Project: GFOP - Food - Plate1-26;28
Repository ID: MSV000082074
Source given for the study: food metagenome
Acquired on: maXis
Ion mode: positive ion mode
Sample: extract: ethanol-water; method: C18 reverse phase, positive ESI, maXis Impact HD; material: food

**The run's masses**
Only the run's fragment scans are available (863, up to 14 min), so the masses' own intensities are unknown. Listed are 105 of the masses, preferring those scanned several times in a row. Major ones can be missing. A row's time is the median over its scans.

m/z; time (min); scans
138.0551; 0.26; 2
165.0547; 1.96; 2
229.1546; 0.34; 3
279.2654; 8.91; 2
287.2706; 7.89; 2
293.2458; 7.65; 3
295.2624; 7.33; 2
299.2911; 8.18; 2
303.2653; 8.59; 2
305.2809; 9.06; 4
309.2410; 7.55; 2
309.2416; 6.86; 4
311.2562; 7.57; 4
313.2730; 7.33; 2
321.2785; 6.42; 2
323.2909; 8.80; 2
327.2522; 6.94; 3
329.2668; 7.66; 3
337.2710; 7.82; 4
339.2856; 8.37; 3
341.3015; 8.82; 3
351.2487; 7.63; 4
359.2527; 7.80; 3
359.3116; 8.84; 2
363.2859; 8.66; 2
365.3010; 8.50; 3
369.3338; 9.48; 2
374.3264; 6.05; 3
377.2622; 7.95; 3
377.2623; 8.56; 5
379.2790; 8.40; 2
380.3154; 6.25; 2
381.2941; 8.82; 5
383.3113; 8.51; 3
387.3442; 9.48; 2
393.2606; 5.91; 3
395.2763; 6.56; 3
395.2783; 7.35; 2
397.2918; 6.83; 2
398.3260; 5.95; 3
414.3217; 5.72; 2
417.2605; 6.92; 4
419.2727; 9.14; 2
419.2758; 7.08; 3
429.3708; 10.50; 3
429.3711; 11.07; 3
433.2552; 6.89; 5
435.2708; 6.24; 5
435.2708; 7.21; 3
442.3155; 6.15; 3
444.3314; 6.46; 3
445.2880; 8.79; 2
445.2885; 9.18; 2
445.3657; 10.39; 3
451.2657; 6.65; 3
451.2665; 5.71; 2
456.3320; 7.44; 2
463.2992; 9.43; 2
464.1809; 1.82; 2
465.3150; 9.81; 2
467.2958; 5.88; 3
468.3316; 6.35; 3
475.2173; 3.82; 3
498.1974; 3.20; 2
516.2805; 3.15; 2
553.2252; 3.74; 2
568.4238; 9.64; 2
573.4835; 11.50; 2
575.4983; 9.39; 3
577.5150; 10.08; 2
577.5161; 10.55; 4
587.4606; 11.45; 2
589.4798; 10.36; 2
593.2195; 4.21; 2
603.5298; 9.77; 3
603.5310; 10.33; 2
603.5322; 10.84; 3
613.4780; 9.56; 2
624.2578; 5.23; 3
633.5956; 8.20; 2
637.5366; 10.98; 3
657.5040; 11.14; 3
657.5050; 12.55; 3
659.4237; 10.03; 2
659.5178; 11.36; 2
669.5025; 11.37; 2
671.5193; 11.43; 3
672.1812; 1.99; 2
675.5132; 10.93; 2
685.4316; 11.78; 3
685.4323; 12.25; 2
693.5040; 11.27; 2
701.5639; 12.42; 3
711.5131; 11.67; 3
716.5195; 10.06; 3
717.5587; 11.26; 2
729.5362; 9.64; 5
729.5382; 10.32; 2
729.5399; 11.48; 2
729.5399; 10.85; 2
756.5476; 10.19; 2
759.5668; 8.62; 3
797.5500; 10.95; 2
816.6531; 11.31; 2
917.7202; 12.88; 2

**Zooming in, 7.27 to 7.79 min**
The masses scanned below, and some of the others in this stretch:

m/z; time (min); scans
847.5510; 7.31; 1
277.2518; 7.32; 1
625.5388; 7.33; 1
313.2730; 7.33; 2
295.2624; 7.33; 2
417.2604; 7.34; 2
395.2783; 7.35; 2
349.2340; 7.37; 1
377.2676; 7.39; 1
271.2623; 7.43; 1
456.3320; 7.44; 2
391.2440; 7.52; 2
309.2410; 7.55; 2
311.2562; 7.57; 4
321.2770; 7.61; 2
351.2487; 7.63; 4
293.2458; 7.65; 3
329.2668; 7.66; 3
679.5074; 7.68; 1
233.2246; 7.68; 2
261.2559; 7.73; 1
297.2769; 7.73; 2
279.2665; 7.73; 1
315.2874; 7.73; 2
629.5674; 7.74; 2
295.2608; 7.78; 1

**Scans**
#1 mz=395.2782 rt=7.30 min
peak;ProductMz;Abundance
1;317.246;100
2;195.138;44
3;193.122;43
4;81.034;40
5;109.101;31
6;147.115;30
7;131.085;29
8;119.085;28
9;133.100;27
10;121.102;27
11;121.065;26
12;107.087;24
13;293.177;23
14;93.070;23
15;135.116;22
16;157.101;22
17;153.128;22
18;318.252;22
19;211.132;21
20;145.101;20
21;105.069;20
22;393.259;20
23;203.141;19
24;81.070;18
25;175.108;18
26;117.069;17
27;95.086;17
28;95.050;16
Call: Best ion formula, uncertain: C23H39O5+. Confidence 0.78.
Annotated peaks:
- m/z 317.246 C21H33O2+ (C2H6O3 lost)
- m/z 293.177 C17H25O4+
- m/z 211.132 C12H19O3+
- m/z 195.138 C12H19O2+
- m/z 193.122 C12H17O2+
- m/z 157.101 C12H13+
- m/z 153.128 C10H17O+
- m/z 147.115 C11H15+
- m/z 145.101 C11H13+
- m/z 135.116 C10H15+
- m/z 133.100 C10H13+
- m/z 131.085 C10H11+
- m/z 121.102 C9H13+
- m/z 121.065 C8H9O+
- m/z 119.085 C9H11+
- m/z 117.069 C9H9+
- m/z 109.101 C8H13+
- m/z 107.087 C8H11+
- m/z 105.069 C8H9+
- m/z 95.086 C7H11+
- m/z 95.050 C6H7O+
- m/z 93.070 C7H9+
- m/z 81.070 C6H9+
- m/z 81.034 C5H5O+

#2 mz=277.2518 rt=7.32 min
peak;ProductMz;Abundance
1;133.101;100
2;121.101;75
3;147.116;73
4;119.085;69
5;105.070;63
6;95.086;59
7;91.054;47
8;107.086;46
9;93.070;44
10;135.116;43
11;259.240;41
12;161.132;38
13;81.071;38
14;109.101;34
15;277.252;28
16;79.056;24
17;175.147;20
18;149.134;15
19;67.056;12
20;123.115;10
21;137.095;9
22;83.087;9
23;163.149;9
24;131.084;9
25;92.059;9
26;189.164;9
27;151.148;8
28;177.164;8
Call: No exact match. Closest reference: 14-(hydroxymethyl)-5,9-dimethyltetracyclo[11.2.1.0,.0,]hexadecan-5-ol, CC1(O)CCCC2(C)C1CCC13CC(CO)C(CCC12)C3 ([M+H-H2O]+ 275.2369), shifted by +2.0157 (+H2). That gives C19H33O+. Most simply two more hydrogens (a reduced form), position undetermined. The link is tentative.
Annotated peaks:
- m/z 277.252 C19H33O+ precursor
- m/z 259.240 C19H31+ (H2O lost)
- m/z 189.164 C14H21+ (C5H12O lost)
- m/z 177.164 C13H21+
- m/z 175.147 C13H19+
- m/z 163.149 C12H19+
- m/z 161.132 C12H17+
- m/z 151.148 C11H19+
- m/z 149.134 C11H17+
- m/z 147.116 C11H15+
- m/z 135.116 C10H15+
- m/z 133.101 C10H13+
- m/z 131.084 C10H11+
- m/z 121.101 C9H13+
- m/z 119.085 C9H11+
- m/z 109.101 C8H13+
- m/z 107.086 C8H11+
- m/z 105.070 C8H9+
- m/z 95.086 C7H11+
- m/z 93.070 C7H9+
- m/z 91.054 C7H7+
- m/z 83.087 C6H11+
- m/z 81.071 C6H9+

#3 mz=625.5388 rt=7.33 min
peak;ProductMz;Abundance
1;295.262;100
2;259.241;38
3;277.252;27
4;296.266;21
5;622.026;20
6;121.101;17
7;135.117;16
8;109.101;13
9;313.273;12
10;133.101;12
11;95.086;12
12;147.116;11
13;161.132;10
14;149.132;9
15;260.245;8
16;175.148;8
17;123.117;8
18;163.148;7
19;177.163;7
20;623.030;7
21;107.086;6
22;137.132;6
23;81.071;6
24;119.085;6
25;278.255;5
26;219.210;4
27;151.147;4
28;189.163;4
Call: Ion formula C38H73O6+; adduct and structure open. Confidence 0.98.
Annotated peaks:
- m/z 313.273 C19H37O3+
- m/z 295.262 C19H35O2+
- m/z 277.252 C19H33O+
- m/z 259.241 C19H31+
- m/z 219.210 C16H27+
- m/z 177.163 C13H21+
- m/z 175.148 C13H19+
- m/z 163.148 C12H19+
- m/z 161.132 C12H17+
- m/z 149.132 C11H17+
- m/z 147.116 C11H15+
- m/z 137.132 C10H17+
- m/z 135.117 C10H15+
- m/z 133.101 C10H13+
- m/z 123.117 C9H15+
- m/z 121.101 C9H13+
- m/z 119.085 C9H11+
- m/z 109.101 C8H13+
- m/z 107.086 C8H11+
- m/z 95.086 C7H11+
- m/z 81.071 C6H9+

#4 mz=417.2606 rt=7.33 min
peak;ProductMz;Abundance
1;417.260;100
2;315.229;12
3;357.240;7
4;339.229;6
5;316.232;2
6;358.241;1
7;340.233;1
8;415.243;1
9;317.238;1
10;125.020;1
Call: C23H38NaO5+; most likely C23H38O5 as [M+Na]+. No structure assigned. This scan alone may not settle the call. Confidence 0.91.
Annotated peaks:
- m/z 417.260 C23H38NaO5+ precursor
- m/z 357.240 C21H34NaO3+ (C2H4O2 lost)
- m/z 125.020 C4H6NaO3+

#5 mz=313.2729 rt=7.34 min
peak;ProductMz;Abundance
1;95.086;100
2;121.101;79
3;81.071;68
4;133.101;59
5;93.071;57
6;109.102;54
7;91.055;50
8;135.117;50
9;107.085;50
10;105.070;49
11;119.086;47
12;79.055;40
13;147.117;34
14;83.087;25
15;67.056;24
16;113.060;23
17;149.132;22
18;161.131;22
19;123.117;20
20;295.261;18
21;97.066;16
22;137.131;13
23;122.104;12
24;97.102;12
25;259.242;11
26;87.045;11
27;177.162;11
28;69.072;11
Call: Level 3: related to the [M+H]+ ion of 11-deoxy Prostaglandin F1-beta, CCCCCC(O)C=CC1CCC(O)C1CCCCCCC(=O)O, with -CO (-27.9949 Da). So [M+H]+ of C19H36O3. The link is tentative.
Annotated peaks:
- m/z 259.242 C19H31+ (3 H2O lost)
- m/z 161.131 C12H17+
- m/z 149.132 C11H17+
- m/z 147.117 C11H15+
- m/z 137.131 C10H17+
- m/z 135.117 C10H15+
- m/z 133.101 C10H13+
- m/z 123.117 C9H15+
- m/z 121.101 C9H13+
- m/z 119.086 C9H11+
- m/z 109.102 C8H13+
- m/z 107.085 C8H11+
- m/z 105.070 C8H9+
- m/z 97.102 C7H13+
- m/z 95.086 C7H11+
- m/z 93.071 C7H9+
- m/z 91.055 C7H7+
- m/z 83.087 C6H11+
- m/z 81.071 C6H9+
- m/z 79.055 C6H7+
- m/z 67.056 C5H7+

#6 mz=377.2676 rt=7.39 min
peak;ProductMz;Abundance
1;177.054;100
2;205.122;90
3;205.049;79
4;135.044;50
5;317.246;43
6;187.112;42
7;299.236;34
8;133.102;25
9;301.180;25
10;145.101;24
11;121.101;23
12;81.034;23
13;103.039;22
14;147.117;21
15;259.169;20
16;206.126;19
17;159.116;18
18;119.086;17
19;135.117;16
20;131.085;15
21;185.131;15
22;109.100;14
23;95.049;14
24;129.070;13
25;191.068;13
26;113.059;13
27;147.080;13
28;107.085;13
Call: Best ion formula, uncertain: C23H37O4+. Confidence 0.69.
Annotated peaks:
- m/z 317.246 C21H33O2+ (C2H4O2 lost)
- m/z 299.236 C21H31O+ (C2H6O3 lost)
- m/z 259.169 C17H23O2+
- m/z 205.122 C13H17O2+
- m/z 187.112 C13H15O+
- m/z 185.131 C14H17+
- m/z 177.054 C10H9O3+
- m/z 159.116 C12H15+
- m/z 147.117 C11H15+
- m/z 147.080 C10H11O+
- m/z 145.101 C11H13+
- m/z 135.117 C10H15+
- m/z 135.044 C8H7O2+
- m/z 133.102 C10H13+
- m/z 131.085 C10H11+
- m/z 129.070 C10H9+
- m/z 121.101 C9H13+
- m/z 119.086 C9H11+
- m/z 113.059 C6H9O2+
- m/z 109.100 C8H13+
- m/z 107.085 C8H11+
- m/z 103.039 C4H7O3+
- m/z 95.049 C6H7O+
- m/z 81.034 C5H5O+

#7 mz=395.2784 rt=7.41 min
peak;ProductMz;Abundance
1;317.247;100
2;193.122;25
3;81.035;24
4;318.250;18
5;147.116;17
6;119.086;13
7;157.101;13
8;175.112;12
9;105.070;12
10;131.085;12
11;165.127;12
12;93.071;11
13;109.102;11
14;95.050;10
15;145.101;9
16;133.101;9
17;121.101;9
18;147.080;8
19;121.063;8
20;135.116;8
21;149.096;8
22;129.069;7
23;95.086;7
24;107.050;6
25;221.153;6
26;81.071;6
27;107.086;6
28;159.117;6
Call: Comes out with scan 4, and together they fit one molecule, C23H38O5, as [M+Na]+ there and [M+H]+ here. So this ion is probably C23H39O5+.
Annotated peaks:
- m/z 317.247 C21H33O2+ (C2H6O3 lost)
- m/z 221.153 C14H21O2+
- m/z 193.122 C12H17O2+
- m/z 175.112 C12H15O+
- m/z 165.127 C11H17O+
- m/z 159.117 C12H15+
- m/z 157.101 C12H13+
- m/z 149.096 C10H13O+
- m/z 147.116 C11H15+
- m/z 147.080 C10H11O+
- m/z 145.101 C11H13+
- m/z 135.116 C10H15+
- m/z 133.101 C10H13+
- m/z 131.085 C10H11+
- m/z 129.069 C10H9+
- m/z 121.101 C9H13+
- m/z 121.063 C8H9O+
- m/z 119.086 C9H11+
- m/z 109.102 C8H13+
- m/z 107.086 C8H11+
- m/z 107.050 C7H7O+
- m/z 105.070 C8H9+
- m/z 95.086 C7H11+
- m/z 95.050 C6H7O+
- m/z 93.071 C7H9+
- m/z 81.071 C6H9+
- m/z 81.035 C5H5O+

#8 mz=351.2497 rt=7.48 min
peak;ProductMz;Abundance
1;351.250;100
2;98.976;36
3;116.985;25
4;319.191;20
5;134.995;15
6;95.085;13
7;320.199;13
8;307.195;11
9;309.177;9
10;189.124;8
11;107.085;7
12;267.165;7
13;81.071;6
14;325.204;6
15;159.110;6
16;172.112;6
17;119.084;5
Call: Best ion formula, uncertain: C21H35O4+. This scan alone may not settle the call.

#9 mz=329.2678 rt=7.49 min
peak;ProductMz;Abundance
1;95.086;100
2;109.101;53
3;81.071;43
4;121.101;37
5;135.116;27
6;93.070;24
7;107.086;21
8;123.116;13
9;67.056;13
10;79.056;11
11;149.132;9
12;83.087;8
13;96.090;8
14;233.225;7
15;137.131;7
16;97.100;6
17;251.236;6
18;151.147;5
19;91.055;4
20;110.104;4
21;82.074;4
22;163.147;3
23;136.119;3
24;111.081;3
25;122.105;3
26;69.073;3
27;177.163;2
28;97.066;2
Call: [M+H]+ of C19H36O4; a weak lead is 1,2-dihydroxyheptadec-16-en-4-yl acetate, C=CCCCCCCCCCCCC(CC(O)CO)OC(C)=O or something close to it. Confidence 0.69. Class: Fatty Acyls.
Annotated peaks:
- m/z 251.236 C17H31O+ (C2H6O3 lost)
- m/z 233.225 C17H29+
- m/z 151.147 C11H19+
- m/z 149.132 C11H17+
- m/z 137.131 C10H17+
- m/z 135.116 C10H15+
- m/z 123.116 C9H15+
- m/z 121.101 C9H13+
- m/z 109.101 C8H13+
- m/z 107.086 C8H11+
- m/z 97.100 C7H13+
- m/z 95.086 C7H11+
- m/z 93.070 C7H9+
- m/z 83.087 C6H11+
- m/z 81.071 C6H9+
- m/z 67.056 C5H7+

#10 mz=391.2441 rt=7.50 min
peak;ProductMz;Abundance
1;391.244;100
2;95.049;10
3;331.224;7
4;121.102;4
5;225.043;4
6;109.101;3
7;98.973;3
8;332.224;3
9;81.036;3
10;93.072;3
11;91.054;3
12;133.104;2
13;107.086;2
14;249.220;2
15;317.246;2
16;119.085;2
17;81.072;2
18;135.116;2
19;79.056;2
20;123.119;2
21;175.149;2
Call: C21H36NaO5+; most likely C21H36O5 as [M+Na]+. No structure assigned. This scan alone may not settle the call. Confidence 0.89.
Annotated peaks:
- m/z 391.244 C21H36NaO5+ precursor
- m/z 331.224 C19H32NaO3+ (C2H4O2 lost)
- m/z 317.246 C19H34NaO2+ (C2H2O3 lost)
- m/z 175.149 C13H19+
- m/z 135.116 C10H15+
- m/z 121.102 C9H13+
- m/z 109.101 C8H13+
- m/z 107.086 C8H11+
- m/z 95.049 C6H7O+
- m/z 91.054 C7H7+
- m/z 81.072 C6H9+
- m/z 79.056 C6H7+

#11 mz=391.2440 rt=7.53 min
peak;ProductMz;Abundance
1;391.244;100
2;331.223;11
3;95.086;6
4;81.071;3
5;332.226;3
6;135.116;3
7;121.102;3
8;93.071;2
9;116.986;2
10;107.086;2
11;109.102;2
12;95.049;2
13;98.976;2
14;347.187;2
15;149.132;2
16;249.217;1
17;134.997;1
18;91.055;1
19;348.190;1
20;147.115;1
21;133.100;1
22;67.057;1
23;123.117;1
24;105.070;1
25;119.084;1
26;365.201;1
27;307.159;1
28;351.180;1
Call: C21H36NaO5+; most likely C21H36O5 as [M+Na]+. No structure assigned. This scan alone may not settle the call. Confidence 0.91.
Annotated peaks:
- m/z 391.244 C21H36NaO5+ precursor
- m/z 331.223 C19H32NaO3+ (C2H4O2 lost)
- m/z 249.217 C15H30NaO+
- m/z 123.117 C9H15+
- m/z 121.102 C9H13+
- m/z 109.102 C8H13+
- m/z 107.086 C8H11+
- m/z 105.070 C8H9+
- m/z 95.086 C7H11+
- m/z 95.049 C6H7O+
- m/z 93.071 C7H9+
- m/z 91.055 C7H7+
- m/z 81.071 C6H9+

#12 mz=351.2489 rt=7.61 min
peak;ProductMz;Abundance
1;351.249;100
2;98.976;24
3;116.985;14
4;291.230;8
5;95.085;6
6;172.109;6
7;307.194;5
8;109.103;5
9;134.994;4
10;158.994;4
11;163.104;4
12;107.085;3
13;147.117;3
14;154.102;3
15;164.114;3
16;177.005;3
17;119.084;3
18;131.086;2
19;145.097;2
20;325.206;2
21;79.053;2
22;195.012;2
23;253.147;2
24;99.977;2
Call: Comes out with scan 9, and the two masses fit one molecule, C19H36O4, as [M+H]+ there and [M+Na]+ here. Going by this scan only: Precursor loses C2H4O2 to 291.230. Low-mass fragments fit 147.117 C11H15+, 131.086 C10H11+, 109.103 C8H13+.

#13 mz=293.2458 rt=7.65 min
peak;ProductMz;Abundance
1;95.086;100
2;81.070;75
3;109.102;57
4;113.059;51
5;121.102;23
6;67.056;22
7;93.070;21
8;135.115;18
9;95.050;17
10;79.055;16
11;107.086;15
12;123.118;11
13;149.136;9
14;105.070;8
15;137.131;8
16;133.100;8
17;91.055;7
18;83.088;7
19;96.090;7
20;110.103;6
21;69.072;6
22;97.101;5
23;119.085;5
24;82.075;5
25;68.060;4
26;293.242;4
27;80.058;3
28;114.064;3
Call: Tentatively the lipid FA 18:3 methyl ester (C19H32O2, [M+H]+). This scan alone may not settle the call. Confidence 0.54.
Annotated peaks:
- m/z 137.131 C10H17+
- m/z 133.100 C10H13+
- m/z 123.118 C9H15+
- m/z 121.102 C9H13+
- m/z 119.085 C9H11+
- m/z 113.059 C6H9O2+
- m/z 109.102 C8H13+
- m/z 107.086 C8H11+
- m/z 105.070 C8H9+
- m/z 97.101 C7H13+
- m/z 95.086 C7H11+
- m/z 95.050 C6H7O+
- m/z 93.070 C7H9+
- m/z 91.055 C7H7+
- m/z 81.070 C6H9+
- m/z 79.055 C6H7+
- m/z 67.056 C5H7+

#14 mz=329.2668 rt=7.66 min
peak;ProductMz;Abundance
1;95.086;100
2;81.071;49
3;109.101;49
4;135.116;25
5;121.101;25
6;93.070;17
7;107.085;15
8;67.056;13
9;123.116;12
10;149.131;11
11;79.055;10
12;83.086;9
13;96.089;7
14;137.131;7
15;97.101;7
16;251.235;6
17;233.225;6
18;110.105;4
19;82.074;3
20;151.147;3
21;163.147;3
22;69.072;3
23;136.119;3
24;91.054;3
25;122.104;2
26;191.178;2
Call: [M+H]+ of C19H36O4; a weak lead is Avocadene 1-acetate, C=CCCCCCCCCCCCC(O)CC(O)COC(C)=O or something close to it. Confidence 0.67. Class: Fatty Acyls.
Annotated peaks:
- m/z 251.235 C17H31O+ (C2H6O3 lost)
- m/z 233.225 C17H29+
- m/z 149.131 C11H17+
- m/z 137.131 C10H17+
- m/z 135.116 C10H15+
- m/z 123.116 C9H15+
- m/z 121.101 C9H13+
- m/z 109.101 C8H13+
- m/z 107.085 C8H11+
- m/z 97.101 C7H13+
- m/z 95.086 C7H11+
- m/z 93.070 C7H9+
- m/z 83.086 C6H11+
- m/z 81.071 C6H9+
- m/z 79.055 C6H7+
- m/z 67.056 C5H7+

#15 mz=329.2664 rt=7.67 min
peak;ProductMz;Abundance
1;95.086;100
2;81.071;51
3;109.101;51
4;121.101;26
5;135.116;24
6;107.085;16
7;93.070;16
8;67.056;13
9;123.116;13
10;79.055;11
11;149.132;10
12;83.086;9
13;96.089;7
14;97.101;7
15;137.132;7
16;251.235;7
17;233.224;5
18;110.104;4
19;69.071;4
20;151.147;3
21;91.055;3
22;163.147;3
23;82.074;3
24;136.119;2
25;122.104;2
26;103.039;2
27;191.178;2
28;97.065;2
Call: [M+H]+ of C19H36O4; a weak lead is Avocadene 1-acetate, C=CCCCCCCCCCCCC(O)CC(O)COC(C)=O or something close to it. Confidence 0.67. Class: Fatty Acyls.
Annotated peaks:
- m/z 251.235 C17H31O+ (C2H6O3 lost)
- m/z 233.224 C17H29+
- m/z 149.132 C11H17+
- m/z 137.132 C10H17+
- m/z 135.116 C10H15+
- m/z 123.116 C9H15+
- m/z 121.101 C9H13+
- m/z 109.101 C8H13+
- m/z 107.085 C8H11+
- m/z 97.101 C7H13+
- m/z 95.086 C7H11+
- m/z 93.070 C7H9+
- m/z 83.086 C6H11+
- m/z 81.071 C6H9+
- m/z 79.055 C6H7+

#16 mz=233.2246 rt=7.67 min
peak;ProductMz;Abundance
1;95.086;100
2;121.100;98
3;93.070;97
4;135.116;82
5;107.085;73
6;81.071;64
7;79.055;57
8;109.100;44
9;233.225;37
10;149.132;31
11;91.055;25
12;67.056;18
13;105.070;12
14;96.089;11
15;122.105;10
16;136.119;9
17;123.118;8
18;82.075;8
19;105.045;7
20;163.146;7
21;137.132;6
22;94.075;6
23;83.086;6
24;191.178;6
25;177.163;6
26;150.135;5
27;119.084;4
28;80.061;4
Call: Best ion formula, uncertain: C17H29+. Confidence 0.83.
Annotated peaks:
- m/z 233.225 C17H29+ precursor
- m/z 191.178 C14H23+ (C3H6 lost)
- m/z 177.163 C13H21+ (C4H8 lost)
- m/z 149.132 C11H17+ (C6H12 lost)
- m/z 137.132 C10H17+ (C7H12 lost)
- m/z 135.116 C10H15+ (C7H14 lost)
- m/z 123.118 C9H15+
- m/z 121.100 C9H13+
- m/z 119.084 C9H11+
- m/z 109.100 C8H13+
- m/z 107.085 C8H11+
- m/z 105.070 C8H9+
- m/z 95.086 C7H11+
- m/z 93.070 C7H9+
- m/z 91.055 C7H7+
- m/z 83.086 C6H11+
- m/z 81.071 C6H9+
- m/z 79.055 C6H7+

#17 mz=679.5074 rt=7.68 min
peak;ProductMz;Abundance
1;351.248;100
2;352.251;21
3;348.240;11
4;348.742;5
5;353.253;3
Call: Appears at about the same time as scan 9, and the two masses fit one molecule, C19H36O4, as [M+H]+ there and [2M+Na]+ here. From this scan alone: [2M+Na]+ of C19H36O4; a weak lead is Avocadene 1-acetate, C=CCCCCCCCCCCCC(O)CC(O)COC(C)=O or something close to it. Confidence 0.62. Class: Fatty Acyls. This ion alone may not settle the call.
Annotated peaks:
- m/z 351.248 C19H36NaO4+

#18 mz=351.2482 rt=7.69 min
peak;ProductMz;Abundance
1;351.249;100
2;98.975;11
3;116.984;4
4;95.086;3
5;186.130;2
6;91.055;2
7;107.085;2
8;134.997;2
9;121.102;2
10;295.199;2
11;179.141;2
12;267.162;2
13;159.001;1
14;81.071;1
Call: This mass peaks at the same time as that of scan 9, and together they fit one molecule, C19H36O4, as [M+H]+ there and [M+Na]+ here. That would make the ion C19H36NaO4+.

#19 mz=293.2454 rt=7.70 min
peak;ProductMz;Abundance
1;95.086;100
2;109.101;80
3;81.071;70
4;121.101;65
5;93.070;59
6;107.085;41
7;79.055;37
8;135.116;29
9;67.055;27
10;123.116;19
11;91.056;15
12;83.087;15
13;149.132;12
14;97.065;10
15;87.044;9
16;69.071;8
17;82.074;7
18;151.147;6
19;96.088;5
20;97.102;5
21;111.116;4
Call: Tentatively the lipid FA 18:3 methyl ester (C19H32O2, [M+H]+). Confidence 0.56.
Annotated peaks:
- m/z 151.147 C11H19+
- m/z 149.132 C11H17+
- m/z 135.116 C10H15+
- m/z 123.116 C9H15+
- m/z 121.101 C9H13+
- m/z 111.116 C8H15+
- m/z 109.101 C8H13+
- m/z 107.085 C8H11+
- m/z 97.102 C7H13+
- m/z 97.065 C6H9O+
- m/z 95.086 C7H11+
- m/z 93.070 C7H9+
- m/z 91.056 C7H7+
- m/z 87.044 C4H7O2+
- m/z 83.087 C6H11+
- m/z 81.071 C6H9+
- m/z 79.055 C6H7+
- m/z 69.071 C5H9+
- m/z 67.055 C5H7+

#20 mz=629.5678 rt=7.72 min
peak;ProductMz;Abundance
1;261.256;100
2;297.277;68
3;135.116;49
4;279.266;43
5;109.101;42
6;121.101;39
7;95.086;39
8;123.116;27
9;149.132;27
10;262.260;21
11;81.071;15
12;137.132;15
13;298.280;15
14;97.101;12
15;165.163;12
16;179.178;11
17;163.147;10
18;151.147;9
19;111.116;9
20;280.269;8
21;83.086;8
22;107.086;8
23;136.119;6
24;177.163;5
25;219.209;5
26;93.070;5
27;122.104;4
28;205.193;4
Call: Ranked ion formulas (unconfirmed): C38H77O6+, score 0.59. The first would be C38H76O6 as [M+H]+. If C38H77O6+: fragment formulas: 297.277 C19H37O2+, 279.266 C19H35O+, 261.256 C19H33+, 219.209 C16H27+, 205.193 C15H25+, 179.178 C13H23+, 177.163 C13H21+, 165.163 C12H21+, 163.147 C12H19+, 151.147 C11H19+, 149.132 C11H17+, 137.132 C10H17+, 135.116 C10H15+, 123.116 C9H15+, 121.101 C9H13+, 111.116 C8H15+, 109.101 C8H13+, 107.086 C8H11+, 97.101 C7H13+, 95.086 C7H11+, 93.070 C7H9+, 83.086 C6H11+, 81.071 C6H9+.

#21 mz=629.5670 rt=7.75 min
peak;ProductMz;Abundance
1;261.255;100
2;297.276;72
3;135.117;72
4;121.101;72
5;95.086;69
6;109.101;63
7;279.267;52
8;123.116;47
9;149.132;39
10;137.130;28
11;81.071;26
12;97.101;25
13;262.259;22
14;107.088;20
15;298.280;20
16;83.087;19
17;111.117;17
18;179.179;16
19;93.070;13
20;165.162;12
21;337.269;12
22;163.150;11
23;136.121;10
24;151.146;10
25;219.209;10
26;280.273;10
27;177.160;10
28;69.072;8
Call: Low-mass fragments fit 111.117 C8H15+, 97.101 C7H13+, 95.086 C7H11+, 83.087 C6H11+, 81.071 C6H9+.

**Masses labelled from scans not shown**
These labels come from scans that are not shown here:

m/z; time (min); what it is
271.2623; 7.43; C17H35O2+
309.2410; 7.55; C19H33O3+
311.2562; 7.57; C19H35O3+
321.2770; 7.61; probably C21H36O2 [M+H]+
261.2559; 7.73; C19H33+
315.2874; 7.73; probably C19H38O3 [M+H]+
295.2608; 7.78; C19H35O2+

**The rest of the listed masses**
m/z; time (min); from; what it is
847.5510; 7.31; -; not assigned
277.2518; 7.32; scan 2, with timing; probably [M+H-2H2O]+ of the molecule that gives 313.2730 (C19H36O3)
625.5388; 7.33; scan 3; C38H73O6+
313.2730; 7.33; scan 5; probably C19H36O3 [M+H]+
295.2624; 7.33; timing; probably [M+H-H2O]+ of the molecule that gives 313.2730 (C19H36O3)
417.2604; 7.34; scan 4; probably C23H38O5 [M+Na]+
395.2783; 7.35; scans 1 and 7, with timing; probably [M+H]+ of the molecule that gives 417.2604 (C23H38O5)
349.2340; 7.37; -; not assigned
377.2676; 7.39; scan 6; tentatively C23H37O4+
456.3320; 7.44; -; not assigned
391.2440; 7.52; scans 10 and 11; probably C21H36O5 [M+Na]+
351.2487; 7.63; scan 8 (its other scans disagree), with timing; tentatively C21H35O4+, though it may just be [M+Na]+ of the molecule that gives 329.2668 (tentatively 1,2-dihydroxyheptadec-16-en-4-yl acetate or an isomer)
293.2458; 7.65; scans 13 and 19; tentatively FA 18:3 methyl ester, C19H32O2 [M+H]+
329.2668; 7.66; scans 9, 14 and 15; tentatively 1,2-dihydroxyheptadec-16-en-4-yl acetate or an isomer, C19H36O4 [M+H]+
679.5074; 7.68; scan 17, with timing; tentatively Avocadene 1-acetate or an isomer, C19H36O4 [2M+Na]+, though it may just be [2M+Na]+ of the molecule that gives 329.2668 (tentatively 1,2-dihydroxyheptadec-16-en-4-yl acetate or an isomer)
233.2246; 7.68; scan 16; tentatively C17H29+
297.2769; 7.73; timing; probably [M+H-H2O]+ of the molecule that gives 315.2874 (C19H38O3)
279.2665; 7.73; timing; probably [M+H-2H2O]+ of the molecule that gives 315.2874 (C19H38O3)
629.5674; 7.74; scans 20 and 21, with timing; probably [2M+H]+ of the molecule that gives 315.2874 (C19H38O3)

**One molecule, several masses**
- At 7.33 min, 3 masses probably come from one molecule, C19H36O3: 313.2730 [M+H]+, 295.2624 [M+H-H2O]+ and 277.2518 [M+H-2H2O]+.
- At 7.34 min, 2 masses probably come from one molecule, C23H38O5: 417.2604 [M+Na]+ and 395.2783 [M+H]+.
- At 7.73 min, 4 masses probably come from one molecule, C19H38O3: 315.2874 [M+H]+, 297.2769 [M+H-H2O]+, 279.2665 [M+H-2H2O]+ and 629.5674 [2M+H]+.